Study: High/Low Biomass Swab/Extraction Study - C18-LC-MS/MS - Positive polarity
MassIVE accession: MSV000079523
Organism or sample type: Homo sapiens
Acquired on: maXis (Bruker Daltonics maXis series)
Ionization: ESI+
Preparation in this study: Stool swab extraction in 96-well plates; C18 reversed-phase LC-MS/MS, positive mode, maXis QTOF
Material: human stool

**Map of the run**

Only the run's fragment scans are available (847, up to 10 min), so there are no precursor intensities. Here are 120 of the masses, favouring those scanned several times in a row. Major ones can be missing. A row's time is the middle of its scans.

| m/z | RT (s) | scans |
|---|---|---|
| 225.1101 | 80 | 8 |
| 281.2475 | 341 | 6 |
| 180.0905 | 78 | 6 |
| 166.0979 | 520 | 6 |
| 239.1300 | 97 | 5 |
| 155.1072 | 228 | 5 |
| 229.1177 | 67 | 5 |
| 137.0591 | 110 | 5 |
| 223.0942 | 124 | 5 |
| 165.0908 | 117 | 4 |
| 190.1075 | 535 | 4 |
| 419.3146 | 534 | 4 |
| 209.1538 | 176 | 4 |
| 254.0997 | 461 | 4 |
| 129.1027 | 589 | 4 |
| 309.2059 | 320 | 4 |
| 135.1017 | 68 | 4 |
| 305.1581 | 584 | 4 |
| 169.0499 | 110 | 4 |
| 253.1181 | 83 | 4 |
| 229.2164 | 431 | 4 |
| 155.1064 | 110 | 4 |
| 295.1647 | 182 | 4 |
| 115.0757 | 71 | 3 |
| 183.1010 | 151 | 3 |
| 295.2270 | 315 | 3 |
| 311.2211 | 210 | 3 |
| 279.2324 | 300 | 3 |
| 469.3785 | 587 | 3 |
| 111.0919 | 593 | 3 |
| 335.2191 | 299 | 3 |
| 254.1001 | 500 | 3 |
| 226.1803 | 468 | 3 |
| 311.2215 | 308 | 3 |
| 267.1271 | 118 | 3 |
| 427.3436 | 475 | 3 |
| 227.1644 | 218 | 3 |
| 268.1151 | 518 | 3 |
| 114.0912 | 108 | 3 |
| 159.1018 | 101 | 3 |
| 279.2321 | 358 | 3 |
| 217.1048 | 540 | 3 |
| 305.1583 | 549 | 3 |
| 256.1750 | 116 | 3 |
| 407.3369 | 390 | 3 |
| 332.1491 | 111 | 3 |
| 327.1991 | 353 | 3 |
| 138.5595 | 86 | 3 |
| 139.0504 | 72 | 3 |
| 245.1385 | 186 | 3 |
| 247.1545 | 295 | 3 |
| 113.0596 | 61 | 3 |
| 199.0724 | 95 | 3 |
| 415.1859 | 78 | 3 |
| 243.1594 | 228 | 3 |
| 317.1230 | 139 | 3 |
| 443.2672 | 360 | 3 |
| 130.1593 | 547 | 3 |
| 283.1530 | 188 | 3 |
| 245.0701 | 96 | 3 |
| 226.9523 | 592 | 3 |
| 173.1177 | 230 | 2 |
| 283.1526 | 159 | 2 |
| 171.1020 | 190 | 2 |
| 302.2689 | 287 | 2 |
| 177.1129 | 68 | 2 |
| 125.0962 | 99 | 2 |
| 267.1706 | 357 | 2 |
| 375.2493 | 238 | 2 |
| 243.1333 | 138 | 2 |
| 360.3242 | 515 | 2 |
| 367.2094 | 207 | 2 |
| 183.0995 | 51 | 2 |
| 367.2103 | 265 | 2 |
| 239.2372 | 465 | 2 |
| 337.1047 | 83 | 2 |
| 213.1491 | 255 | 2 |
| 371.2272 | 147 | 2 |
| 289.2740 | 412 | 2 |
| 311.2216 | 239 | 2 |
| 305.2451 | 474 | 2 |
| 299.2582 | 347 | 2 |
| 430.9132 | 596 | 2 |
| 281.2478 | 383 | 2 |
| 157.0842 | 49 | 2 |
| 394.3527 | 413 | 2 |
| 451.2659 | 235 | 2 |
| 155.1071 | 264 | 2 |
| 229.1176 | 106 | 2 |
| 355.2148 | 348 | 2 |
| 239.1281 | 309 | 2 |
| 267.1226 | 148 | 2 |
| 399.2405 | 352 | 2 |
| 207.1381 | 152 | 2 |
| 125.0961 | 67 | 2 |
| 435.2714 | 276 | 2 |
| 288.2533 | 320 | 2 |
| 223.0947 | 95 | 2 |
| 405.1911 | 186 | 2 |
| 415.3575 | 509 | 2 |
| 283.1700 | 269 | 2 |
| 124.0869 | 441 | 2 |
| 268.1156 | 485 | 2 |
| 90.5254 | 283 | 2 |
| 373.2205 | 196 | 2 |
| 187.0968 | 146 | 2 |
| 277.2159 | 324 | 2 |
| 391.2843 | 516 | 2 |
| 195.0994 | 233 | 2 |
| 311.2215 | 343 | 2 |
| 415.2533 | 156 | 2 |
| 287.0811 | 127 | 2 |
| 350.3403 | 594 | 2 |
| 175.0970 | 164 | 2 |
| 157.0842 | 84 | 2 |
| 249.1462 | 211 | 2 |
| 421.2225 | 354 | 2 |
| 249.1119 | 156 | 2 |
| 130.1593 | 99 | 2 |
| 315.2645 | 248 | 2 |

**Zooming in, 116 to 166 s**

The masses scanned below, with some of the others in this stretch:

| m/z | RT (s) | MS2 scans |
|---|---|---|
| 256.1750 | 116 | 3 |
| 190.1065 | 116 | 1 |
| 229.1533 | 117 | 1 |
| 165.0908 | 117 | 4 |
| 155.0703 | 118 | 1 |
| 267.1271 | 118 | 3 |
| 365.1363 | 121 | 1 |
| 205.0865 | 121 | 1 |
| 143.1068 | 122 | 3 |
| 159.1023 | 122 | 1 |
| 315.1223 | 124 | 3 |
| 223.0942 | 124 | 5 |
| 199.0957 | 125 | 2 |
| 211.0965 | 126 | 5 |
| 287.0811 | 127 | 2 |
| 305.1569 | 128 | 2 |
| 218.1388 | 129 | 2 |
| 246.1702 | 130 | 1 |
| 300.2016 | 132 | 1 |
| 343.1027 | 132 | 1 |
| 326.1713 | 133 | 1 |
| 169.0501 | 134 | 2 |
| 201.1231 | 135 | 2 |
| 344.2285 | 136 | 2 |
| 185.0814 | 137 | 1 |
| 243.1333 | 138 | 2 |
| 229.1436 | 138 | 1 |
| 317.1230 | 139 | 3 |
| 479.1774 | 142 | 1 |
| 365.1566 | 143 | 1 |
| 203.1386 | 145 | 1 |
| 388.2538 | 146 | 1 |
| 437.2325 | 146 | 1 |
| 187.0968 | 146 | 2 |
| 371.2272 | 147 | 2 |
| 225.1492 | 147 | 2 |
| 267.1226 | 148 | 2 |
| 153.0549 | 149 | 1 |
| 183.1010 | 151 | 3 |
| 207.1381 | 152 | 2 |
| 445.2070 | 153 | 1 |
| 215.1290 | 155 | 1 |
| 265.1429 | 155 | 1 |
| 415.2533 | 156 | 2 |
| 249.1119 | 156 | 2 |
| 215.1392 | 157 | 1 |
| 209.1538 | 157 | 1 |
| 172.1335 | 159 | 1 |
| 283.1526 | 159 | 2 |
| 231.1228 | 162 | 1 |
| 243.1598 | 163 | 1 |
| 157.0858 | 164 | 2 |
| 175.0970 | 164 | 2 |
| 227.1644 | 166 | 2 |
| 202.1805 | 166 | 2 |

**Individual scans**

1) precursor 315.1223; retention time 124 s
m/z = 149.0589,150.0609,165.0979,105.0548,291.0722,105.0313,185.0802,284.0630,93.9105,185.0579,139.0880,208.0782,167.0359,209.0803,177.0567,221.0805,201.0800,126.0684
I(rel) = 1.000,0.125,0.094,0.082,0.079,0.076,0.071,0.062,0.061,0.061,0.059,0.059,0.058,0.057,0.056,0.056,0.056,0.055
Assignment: Ion formula probably C18H19O5+. Estimated probability 0.56.
Assigned peaks: 221.0805 C12H13O4+ (C6H6O lost); 209.0803 C11H13O4+; 185.0802 C9H13O4+; 149.0589 C9H9O2+; 105.0548 C4H9O3+
Ranked candidates for C18H18O5 [M+H]+: Diethylene glycol dibenzoate, O=C(OCCOCCOC(=O)c1ccccc1)c1ccccc1 43%; other 57%

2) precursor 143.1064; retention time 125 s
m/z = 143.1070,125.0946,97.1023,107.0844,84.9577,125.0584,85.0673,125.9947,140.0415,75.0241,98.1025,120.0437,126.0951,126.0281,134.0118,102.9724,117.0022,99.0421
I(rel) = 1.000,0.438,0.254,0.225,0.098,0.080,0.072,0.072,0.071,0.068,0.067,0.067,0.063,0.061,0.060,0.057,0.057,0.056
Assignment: Composition C8H15O2+; not identified further.

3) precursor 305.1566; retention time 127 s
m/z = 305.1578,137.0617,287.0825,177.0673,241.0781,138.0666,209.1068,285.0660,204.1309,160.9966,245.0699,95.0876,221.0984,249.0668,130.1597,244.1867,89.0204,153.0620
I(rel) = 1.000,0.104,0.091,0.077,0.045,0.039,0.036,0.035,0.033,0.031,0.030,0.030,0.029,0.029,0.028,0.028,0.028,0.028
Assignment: Ion formula probably C12H26NaO7+. This ion alone may not settle the call.

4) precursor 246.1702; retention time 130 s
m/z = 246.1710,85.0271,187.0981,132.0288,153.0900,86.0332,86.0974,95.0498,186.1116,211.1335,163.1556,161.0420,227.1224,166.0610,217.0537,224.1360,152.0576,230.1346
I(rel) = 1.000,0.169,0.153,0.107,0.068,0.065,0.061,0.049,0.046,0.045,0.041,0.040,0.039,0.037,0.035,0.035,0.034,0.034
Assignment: Ion formula probably C12H24NO4+.

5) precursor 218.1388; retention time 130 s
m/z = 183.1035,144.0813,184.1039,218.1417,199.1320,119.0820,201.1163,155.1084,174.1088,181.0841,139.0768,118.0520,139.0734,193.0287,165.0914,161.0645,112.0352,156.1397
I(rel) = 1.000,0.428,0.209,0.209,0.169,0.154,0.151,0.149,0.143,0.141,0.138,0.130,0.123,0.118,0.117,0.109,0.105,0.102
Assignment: Ion formula probably C10H20NO4+.

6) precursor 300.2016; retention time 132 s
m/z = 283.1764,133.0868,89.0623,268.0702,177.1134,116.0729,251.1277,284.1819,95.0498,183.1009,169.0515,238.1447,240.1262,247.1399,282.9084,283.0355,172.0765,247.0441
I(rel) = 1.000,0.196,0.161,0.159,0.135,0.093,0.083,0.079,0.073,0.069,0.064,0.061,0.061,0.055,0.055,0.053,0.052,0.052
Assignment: Likely Hexaethylene glycol, OCCOCCOCCOCCOCCOCCO (C12H26O7, [M+NH4]+). A better scan would help confirm this. Estimated probability 0.79.
Assigned peaks: 283.1764 C12H27O7+ (NH3 lost); 183.1009 C10H15O3+; 133.0868 C6H13O3+ (*CCOCCOCCO); 95.0498 C6H7O+
Ranked candidates for C12H26O7 [M+NH4]+: Hexaethylene glycol, OCCOCCOCCOCCOCCOCCO 79%; other 21%

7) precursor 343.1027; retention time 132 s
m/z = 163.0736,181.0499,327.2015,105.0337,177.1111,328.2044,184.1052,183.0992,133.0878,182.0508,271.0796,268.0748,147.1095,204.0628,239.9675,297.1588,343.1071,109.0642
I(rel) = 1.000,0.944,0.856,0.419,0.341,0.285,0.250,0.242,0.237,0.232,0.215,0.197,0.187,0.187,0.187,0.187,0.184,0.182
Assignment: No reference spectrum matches. No formula scored well. Mass differences fit C6H10O5 to 181.0499.

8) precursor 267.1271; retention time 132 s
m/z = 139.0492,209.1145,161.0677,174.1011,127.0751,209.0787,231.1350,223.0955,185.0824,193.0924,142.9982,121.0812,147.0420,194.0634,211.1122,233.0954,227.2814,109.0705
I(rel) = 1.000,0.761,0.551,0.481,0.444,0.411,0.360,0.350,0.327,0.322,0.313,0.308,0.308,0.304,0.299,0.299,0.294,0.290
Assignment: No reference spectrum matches. No formula scored well.

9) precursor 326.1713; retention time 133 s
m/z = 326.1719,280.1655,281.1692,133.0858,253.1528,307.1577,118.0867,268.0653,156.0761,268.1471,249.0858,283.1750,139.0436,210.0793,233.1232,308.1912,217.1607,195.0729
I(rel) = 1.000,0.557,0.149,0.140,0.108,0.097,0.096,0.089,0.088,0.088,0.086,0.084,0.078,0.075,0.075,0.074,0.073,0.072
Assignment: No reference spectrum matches. No formula scored well. Mass differences fit CH2O2 to 280.1655. Small ions: 118.0867 C5H12NO2+.

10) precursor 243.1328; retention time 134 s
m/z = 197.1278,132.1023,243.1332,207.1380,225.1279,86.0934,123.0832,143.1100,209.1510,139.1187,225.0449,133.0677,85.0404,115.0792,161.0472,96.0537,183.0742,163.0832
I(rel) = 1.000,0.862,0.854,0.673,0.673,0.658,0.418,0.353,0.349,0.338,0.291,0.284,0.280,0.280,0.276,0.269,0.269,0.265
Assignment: Ion formula probably C11H19N2O4+. A better scan would help confirm this. Much of the strong signal is not assigned to this ion.

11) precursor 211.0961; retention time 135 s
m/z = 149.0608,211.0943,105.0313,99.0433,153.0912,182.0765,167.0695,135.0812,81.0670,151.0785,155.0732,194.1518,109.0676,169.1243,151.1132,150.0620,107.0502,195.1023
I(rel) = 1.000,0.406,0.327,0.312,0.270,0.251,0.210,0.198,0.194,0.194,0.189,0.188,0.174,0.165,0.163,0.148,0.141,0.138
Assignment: Ion formula probably C11H15O4+.

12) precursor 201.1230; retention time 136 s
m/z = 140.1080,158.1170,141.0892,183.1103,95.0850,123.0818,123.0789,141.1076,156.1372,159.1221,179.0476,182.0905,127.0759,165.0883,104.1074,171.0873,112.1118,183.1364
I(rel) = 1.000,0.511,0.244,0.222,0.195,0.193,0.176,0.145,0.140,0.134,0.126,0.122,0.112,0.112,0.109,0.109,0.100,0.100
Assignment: Ion formula probably C9H17N2O3+. Estimated probability 0.54.
Assigned peaks: 158.1170 C8H16NO2+ (HNCO lost); 140.1080 C8H14NO+ (CH3NO2 lost); 127.0759 C7H11O2+ (C2H6N2O lost); 123.0818 C8H11O+ (CH6N2O2 lost); 112.1118 C7H14N+ (C2H3NO3 lost); 104.1074 C5H14NO+ (C4H3NO2 lost); 95.0850 C7H11+

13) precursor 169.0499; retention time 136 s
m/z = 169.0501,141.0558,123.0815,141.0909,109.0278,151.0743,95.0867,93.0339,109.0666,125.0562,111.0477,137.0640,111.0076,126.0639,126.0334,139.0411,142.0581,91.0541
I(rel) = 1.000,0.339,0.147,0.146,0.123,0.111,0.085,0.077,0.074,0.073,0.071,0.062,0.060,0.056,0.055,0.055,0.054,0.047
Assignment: Composition C8H9O4+; not identified further.

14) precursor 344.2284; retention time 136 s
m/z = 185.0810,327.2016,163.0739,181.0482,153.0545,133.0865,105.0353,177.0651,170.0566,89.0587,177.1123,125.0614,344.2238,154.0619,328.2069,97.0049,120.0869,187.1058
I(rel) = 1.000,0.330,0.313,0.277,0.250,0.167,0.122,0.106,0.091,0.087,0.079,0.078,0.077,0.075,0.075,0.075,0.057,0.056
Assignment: Likely heptaethylene glycol, OCCOCCOCCOCCOCCOCCOCCO (C14H30O8, [M+NH4]+). A better scan would help confirm this. Estimated probability 0.75.
Assigned peaks: 327.2016 C14H31O8+ (NH3 lost); 185.0810 C9H13O4+; 177.1123 C8H17O4+ (*CCOCCOCCOCCO); 153.0545 C8H9O3+; 133.0865 C6H13O3+ (*CCOCCOCCO); 89.0587 C4H9O2+ (*CCOCCO)
Ranked candidates for C14H30O8 [M+NH4]+: heptaethylene glycol, OCCOCCOCCOCCOCCOCCOCCO 75%; other 25%

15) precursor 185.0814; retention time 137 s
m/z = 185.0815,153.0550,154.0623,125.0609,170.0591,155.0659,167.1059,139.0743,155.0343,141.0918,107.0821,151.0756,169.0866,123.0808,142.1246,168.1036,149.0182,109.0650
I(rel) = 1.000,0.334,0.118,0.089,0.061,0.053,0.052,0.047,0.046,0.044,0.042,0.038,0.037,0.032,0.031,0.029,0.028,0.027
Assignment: Composition C9H13O4+; not identified further. Estimated probability 1.00.
Assigned peaks: 185.0815 C9H13O4+ (precursor); 155.0343 C7H7O4+ (C2H6 lost); 153.0550 C8H9O3+ (CH4O lost); 141.0918 C8H13O2+ (CO2 lost); 139.0743 C8H11O2+ (CH2O2 lost); 125.0609 C7H9O2+ (C2H4O2 lost); 123.0808 C8H11O+ (CH2O3 lost); 109.0650 C7H9O+ (C2H4O3 lost)

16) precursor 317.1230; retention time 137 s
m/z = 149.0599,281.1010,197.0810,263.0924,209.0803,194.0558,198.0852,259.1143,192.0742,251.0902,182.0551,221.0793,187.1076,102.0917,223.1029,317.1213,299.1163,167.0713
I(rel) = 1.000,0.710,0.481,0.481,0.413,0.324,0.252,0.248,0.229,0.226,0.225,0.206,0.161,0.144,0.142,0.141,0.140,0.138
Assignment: Ion formula probably C14H21O8+. Estimated probability 0.58.
Assigned peaks: 317.1213 C14H21O8+ (precursor); 281.1010 C14H17O6+ (2 H2O lost); 263.0924 C14H15O5+ (3 H2O lost); 251.0902 C13H15O5+; 221.0793 C12H13O4+; 209.0803 C11H13O4+; 197.0810 C10H13O4+; 167.0713 C9H11O3+; 149.0599 C9H9O2+

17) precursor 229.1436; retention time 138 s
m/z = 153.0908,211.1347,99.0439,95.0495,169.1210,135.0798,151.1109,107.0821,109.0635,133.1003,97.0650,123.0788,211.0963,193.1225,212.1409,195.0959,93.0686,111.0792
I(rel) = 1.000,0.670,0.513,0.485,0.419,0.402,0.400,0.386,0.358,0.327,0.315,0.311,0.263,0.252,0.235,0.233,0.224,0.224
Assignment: Ion formula probably C12H21O4+. Estimated probability 0.90.
Assigned peaks: 211.1347 C12H19O3+ (H2O lost); 193.1225 C12H17O2+ (2 H2O lost); 169.1210 C10H17O2+ (C2H4O2 lost); 153.0908 C9H13O2+ (C3H8O2 lost); 151.1109 C10H15O+ (C2H6O3 lost); 135.0798 C9H11O+; 133.1003 C10H13+; 111.0792 C7H11O+; 109.0635 C7H9O+; 99.0439 C5H7O2+; 97.0650 C6H9O+; 95.0495 C6H7O+; 93.0686 C7H9+

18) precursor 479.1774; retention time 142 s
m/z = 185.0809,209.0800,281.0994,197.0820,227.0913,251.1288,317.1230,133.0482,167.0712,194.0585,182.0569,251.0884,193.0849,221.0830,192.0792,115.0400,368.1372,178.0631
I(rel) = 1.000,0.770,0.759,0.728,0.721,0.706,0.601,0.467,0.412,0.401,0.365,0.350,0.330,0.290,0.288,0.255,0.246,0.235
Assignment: Likely Kelampayoside A, COc1cc(OC2OC(COC3OCC(O)(CO)C3O)C(O)C(O)C2O)cc(OC)c1OC or a close isomer (C20H30O13, [M+H]+). Estimated probability 0.83. Class: Organooxygen compounds.
Assigned peaks: 317.1230 C14H21O8+; 251.1288 C14H19O4+; 227.0913 C11H15O5+; 221.0830 C12H13O4+; 209.0800 C11H13O4+; 197.0820 C10H13O4+; 193.0849 C11H13O3+; 185.0809 C9H13O4+; 167.0712 C9H11O3+; 133.0482 C5H9O4+; 115.0400 C5H7O3+
Ranked candidates for C20H30O13 [M+H]+: Kelampayoside A, COc1cc(OC2OC(COC3OCC(O)(CO)C3O)C(O)C(O)C2O)cc(OC)c1OC 23%; COc1cc(OC2OC(COC3OCC(O)C(O)C3O)C(O)C(O)C2O)cc(OC)c1OC 3%; other 74%

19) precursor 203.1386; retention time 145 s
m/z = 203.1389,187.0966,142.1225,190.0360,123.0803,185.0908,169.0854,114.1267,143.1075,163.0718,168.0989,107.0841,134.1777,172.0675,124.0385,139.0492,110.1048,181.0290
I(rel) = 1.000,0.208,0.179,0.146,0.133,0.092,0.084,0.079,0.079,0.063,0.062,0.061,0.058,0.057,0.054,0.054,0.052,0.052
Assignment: Ion formula probably C9H19N2O3+. Possibly formed in the source.

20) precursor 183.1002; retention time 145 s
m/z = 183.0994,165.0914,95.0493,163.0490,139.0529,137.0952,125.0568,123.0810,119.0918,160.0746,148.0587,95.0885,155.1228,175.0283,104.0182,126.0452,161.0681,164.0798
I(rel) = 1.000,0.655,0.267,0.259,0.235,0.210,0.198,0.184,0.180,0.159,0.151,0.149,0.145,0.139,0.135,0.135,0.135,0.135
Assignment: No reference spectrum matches. No formula scored well. Mass differences fit CH2O2 to 137.0952.

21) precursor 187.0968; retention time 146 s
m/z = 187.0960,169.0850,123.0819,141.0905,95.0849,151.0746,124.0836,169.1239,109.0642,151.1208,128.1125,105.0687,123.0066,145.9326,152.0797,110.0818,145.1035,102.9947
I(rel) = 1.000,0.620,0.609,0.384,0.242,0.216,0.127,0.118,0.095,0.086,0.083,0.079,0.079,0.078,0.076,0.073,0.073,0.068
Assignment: Likely formula C9H14O4 ([M+H]+, ion C9H15O4+). Estimated probability 0.82.
Assigned peaks: 187.0960 C9H15O4+ (precursor); 169.0850 C9H13O3+ (H2O lost); 151.0746 C9H11O2+ (2 H2O lost); 141.0905 C8H13O2+ (CH2O2 lost); 123.0819 C8H11O+ (CH2O2 + H2O lost); 109.0642 C7H9O+ (C2H6O3 lost); 105.0687 C8H9+; 95.0849 C7H11+ (C2H4O4 lost)

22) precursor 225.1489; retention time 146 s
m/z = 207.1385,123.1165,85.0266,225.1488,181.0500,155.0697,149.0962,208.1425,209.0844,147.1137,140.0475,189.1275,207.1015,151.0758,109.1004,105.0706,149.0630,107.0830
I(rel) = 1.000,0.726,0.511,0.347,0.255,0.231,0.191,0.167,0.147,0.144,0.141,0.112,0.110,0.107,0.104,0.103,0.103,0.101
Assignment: Likely formula C13H20O3 ([M+H]+, ion C13H21O3+). Estimated probability 0.95.
Assigned peaks: 225.1488 C13H21O3+ (precursor); 207.1385 C13H19O2+ (H2O lost); 189.1275 C13H17O+ (2 H2O lost); 155.0697 C8H11O3+ (C5H10 lost); 151.0758 C9H11O2+ (C4H10O lost); 149.0962 C10H13O+ (C3H8O2 lost); 123.1165 C9H15+; 109.1004 C8H13+; 105.0706 C8H9+
Ranked candidates for C13H20O3 [M+H]+: CC(=O)CC(=O)C1=C(C)CC(O)CC1(C)C 5%; CC(=O)C=CC(=O)C1(C)CC(O)CC1(C)C 3%; CC1=CC(=O)C2C(C)(C)CC(O)CC2(C)O1 (in silico) 3%; other 89%

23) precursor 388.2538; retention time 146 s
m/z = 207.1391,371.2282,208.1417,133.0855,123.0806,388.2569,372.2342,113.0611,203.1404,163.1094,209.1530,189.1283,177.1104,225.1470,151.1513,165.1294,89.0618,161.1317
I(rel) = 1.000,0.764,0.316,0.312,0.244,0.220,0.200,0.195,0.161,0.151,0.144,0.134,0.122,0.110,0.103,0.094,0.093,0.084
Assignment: Likely Octaethylene glycol, OCCOCCOCCOCCOCCOCCOCCOCCO (C16H34O9, [M+NH4]+). Estimated probability 0.79. Class: Organooxygen compounds.
Assigned peaks: 388.2569 C16H38NO9+ (precursor); 371.2282 C16H35O9+ (NH3 lost); 225.1470 C13H21O3+; 209.1530 C13H21O2+; 207.1391 C13H19O2+; 189.1283 C13H17O+; 161.1317 C12H17+; 133.0855 C6H13O3+ (*CCOCCOCCO); 123.0806 C8H11O+; 113.0611 C6H9O2+
Ranked candidates for C16H34O9 [M+NH4]+: Octaethylene glycol, OCCOCCOCCOCCOCCOCCOCCOCCO 79%; other 21%

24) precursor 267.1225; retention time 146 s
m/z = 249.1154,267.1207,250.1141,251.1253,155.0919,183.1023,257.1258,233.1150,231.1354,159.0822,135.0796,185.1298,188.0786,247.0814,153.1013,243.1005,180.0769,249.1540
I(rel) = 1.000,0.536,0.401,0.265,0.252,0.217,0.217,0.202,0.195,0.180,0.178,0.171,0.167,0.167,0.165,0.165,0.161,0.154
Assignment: Ion formula probably C14H19O5+. A better scan would help confirm this. Much of the strong signal is not assigned to this ion.

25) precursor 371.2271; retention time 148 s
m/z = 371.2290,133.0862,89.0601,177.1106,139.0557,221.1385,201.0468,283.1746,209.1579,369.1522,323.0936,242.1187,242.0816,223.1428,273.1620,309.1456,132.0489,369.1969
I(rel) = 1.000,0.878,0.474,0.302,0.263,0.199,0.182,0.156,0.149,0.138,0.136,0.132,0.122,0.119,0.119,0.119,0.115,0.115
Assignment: Appears at about the same time as scan 23, and the two masses fit one molecule, C16H34O9, as [M+NH4]+ there and [M+H]+ here. So this ion is probably C16H35O9+.

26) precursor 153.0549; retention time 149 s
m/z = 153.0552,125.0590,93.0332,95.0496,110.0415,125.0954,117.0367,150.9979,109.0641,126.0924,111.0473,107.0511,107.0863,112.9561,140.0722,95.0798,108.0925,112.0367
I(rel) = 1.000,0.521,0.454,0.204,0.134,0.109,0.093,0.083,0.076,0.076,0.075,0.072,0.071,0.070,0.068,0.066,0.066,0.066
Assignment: Composition C8H9O3+; not identified further.

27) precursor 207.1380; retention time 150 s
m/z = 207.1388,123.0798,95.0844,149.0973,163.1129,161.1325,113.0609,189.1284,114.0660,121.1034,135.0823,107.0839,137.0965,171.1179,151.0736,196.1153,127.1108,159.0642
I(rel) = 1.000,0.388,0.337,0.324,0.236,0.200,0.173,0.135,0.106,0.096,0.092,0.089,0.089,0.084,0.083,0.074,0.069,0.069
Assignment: Composition C13H19O2+; not identified further. Estimated probability 1.00.
Assigned peaks: 207.1388 C13H19O2+ (precursor); 189.1284 C13H17O+ (H2O lost); 171.1179 C13H15+ (2 H2O lost); 163.1129 C11H15O+ (C2H4O lost); 161.1325 C12H17+ (CH2O2 lost); 149.0973 C10H13O+ (C3H6O lost); 137.0965 C9H13O+ (C4H6O lost); 127.1108 C8H15O+ (C5H4O lost); 123.0798 C8H11O+ (C5H8O lost); 113.0609 C6H9O2+ (C7H10 lost); 95.0844 C7H11+

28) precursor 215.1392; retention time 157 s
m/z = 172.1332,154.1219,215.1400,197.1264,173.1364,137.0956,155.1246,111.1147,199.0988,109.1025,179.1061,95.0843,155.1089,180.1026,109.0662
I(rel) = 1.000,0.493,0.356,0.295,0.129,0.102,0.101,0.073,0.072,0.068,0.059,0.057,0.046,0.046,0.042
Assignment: Likely formula C10H18N2O3 ([M+H]+, ion C10H19N2O3+). Estimated probability 0.95.
Assigned peaks: 215.1400 C10H19N2O3+ (precursor); 180.1026 C10H14NO2+ (H2O + NH3 lost); 172.1332 C9H18NO2+ (HNCO lost); 154.1219 C9H16NO+ (CH3NO2 lost); 137.0956 C9H13O+ (CH6N2O2 lost); 109.1025 C8H13+; 109.0662 C7H9O+; 95.0843 C7H11+
Ranked candidates for C10H18N2O3 [M+H]+: Dethiobiotin, CC1NC(=O)NC1CCCCCC(=O)O 38%; 2-[1-[(carbamoylamino)methyl]cyclohexyl]acetic acid, NC(=O)NCC1(CC(=O)O)CCCCC1 16%; other 46%

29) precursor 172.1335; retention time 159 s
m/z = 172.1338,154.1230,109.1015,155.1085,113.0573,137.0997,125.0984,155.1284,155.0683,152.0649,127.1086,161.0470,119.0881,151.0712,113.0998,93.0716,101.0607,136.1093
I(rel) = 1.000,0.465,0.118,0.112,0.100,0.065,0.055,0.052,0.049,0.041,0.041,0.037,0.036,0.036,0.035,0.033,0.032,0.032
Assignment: Composition C9H18NO2+; not identified further. Possibly formed in the source. Estimated probability 1.00.
Assigned peaks: 172.1338 C9H18NO2+ (precursor); 154.1230 C9H16NO+ (H2O lost); 109.1015 C8H13+ (CH5NO2 lost); 101.0607 C5H9O2+ (C4H9N lost)

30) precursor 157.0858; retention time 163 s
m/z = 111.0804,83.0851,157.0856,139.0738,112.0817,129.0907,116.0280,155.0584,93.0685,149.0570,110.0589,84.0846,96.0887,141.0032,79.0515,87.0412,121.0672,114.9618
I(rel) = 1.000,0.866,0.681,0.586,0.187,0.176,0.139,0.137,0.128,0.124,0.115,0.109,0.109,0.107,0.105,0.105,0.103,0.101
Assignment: Composition C8H13O3+; not identified further. Estimated probability 0.98.
Assigned peaks: 157.0856 C8H13O3+ (precursor); 129.0907 C7H13O2+ (CO lost); 111.0804 C7H11O+ (CH2O2 lost); 93.0685 C7H9+ (CH2O2 + H2O lost); 83.0851 C6H11+ (C2H2O3 lost)

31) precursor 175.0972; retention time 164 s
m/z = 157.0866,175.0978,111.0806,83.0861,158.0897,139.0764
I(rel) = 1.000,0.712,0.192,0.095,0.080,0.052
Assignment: Formula C8H14O4, ion [M+H]+. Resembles Suberic acid (O=C(O)CCCCCCC(=O)O) but not peak for peak; possibly an isomer. Compound class: Fatty Acyls.
Assigned peaks: 175.0978 C8H15O4+ (precursor); 157.0866 C8H13O3+ (H2O lost); 139.0764 C8H11O2+ (2 H2O lost); 111.0806 C7H11O+ (CH2O2 + H2O lost); 83.0861 C6H11+ (C2H4O4 lost)

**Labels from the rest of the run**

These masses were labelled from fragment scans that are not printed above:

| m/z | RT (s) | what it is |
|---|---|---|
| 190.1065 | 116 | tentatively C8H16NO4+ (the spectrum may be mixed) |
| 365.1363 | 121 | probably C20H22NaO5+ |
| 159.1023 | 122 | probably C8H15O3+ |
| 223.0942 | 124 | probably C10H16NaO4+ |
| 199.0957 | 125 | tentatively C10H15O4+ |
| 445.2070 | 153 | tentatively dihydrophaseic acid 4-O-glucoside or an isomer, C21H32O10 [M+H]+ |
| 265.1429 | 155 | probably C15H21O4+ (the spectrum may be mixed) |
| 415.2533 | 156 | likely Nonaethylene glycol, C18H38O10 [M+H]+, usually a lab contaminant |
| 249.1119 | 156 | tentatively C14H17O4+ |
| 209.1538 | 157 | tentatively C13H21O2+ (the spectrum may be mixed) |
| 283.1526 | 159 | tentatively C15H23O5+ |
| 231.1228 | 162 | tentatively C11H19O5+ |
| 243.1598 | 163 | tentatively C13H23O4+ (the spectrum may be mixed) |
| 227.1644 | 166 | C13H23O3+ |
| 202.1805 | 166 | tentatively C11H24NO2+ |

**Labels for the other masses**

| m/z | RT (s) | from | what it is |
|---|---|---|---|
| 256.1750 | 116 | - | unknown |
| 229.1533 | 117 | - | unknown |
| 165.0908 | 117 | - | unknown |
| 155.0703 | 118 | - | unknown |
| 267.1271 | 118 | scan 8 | unknown |
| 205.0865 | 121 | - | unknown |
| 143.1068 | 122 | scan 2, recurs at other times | probably C8H15O2+ (perhaps background, or a peak's tail) |
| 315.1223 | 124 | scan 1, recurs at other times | tentatively C18H19O5+ (perhaps background, or a peak's tail) |
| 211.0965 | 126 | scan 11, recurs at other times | tentatively C11H15O4+ (perhaps background, or a peak's tail) |
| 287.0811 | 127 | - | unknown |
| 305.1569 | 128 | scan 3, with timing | probably [M+Na]+ of the molecule that gives 300.2016 (likely Hexaethylene glycol), usually a lab contaminant |
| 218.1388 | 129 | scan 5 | tentatively C10H20NO4+ |
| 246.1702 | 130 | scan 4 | tentatively C12H24NO4+ |
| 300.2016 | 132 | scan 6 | likely Hexaethylene glycol, C12H26O7 [M+NH4]+, usually a lab contaminant |
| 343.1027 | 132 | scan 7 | unknown |
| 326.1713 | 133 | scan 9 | unknown |
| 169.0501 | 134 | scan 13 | probably C8H9O4+ |
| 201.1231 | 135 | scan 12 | tentatively C9H17N2O3+ |
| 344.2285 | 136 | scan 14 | likely heptaethylene glycol, C14H30O8 [M+NH4]+, usually a lab contaminant |
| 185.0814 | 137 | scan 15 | C9H13O4+ |
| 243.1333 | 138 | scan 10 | tentatively C11H19N2O4+ (the spectrum may be mixed) |
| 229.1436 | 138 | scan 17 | tentatively C12H21O4+ |
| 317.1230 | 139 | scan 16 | tentatively C14H21O8+ |
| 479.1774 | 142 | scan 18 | likely Kelampayoside A or an isomer, C20H30O13 [M+H]+ |
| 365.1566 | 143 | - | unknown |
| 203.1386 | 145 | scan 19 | tentatively C9H19N2O3+ |
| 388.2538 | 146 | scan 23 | likely Octaethylene glycol, C16H34O9 [M+NH4]+, usually a lab contaminant |
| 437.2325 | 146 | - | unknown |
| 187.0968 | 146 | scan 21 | probably C9H14O4 [M+H]+ |
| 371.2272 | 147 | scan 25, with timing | probably [M+H]+ of the molecule that gives 388.2538 (likely Octaethylene glycol), usually a lab contaminant |
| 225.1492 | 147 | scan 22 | probably C13H20O3 [M+H]+ |
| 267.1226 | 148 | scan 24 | tentatively C14H19O5+ (the spectrum may be mixed) |
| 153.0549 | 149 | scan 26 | probably C8H9O3+ |
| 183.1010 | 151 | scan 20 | unknown |
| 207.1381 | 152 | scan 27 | C13H19O2+ |
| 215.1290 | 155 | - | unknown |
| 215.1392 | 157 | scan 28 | probably C10H18N2O3 [M+H]+ |
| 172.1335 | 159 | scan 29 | C9H18NO2+ |
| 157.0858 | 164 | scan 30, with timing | probably [M+H-H2O]+ of the molecule that gives 175.0970 (tentatively Suberic acid or an isomer) |
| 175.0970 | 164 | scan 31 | tentatively Suberic acid or an isomer, C8H14O4 [M+H]+ |

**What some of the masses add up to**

- At 132 s, 2 masses probably come from one molecule, likely Hexaethylene glycol (C12H26O7), usually a lab contaminant: 300.2016 [M+NH4]+ and 305.1569 [M+Na]+.
- At 146 s, 2 masses probably come from one molecule, likely Octaethylene glycol (C16H34O9), usually a lab contaminant: 388.2538 [M+NH4]+ and 371.2272 [M+H]+.
- At 164 s, 2 masses probably come from one molecule, tentatively Suberic acid or an isomer (C8H14O4): 175.0970 [M+H]+ and 157.0858 [M+H-H2O]+.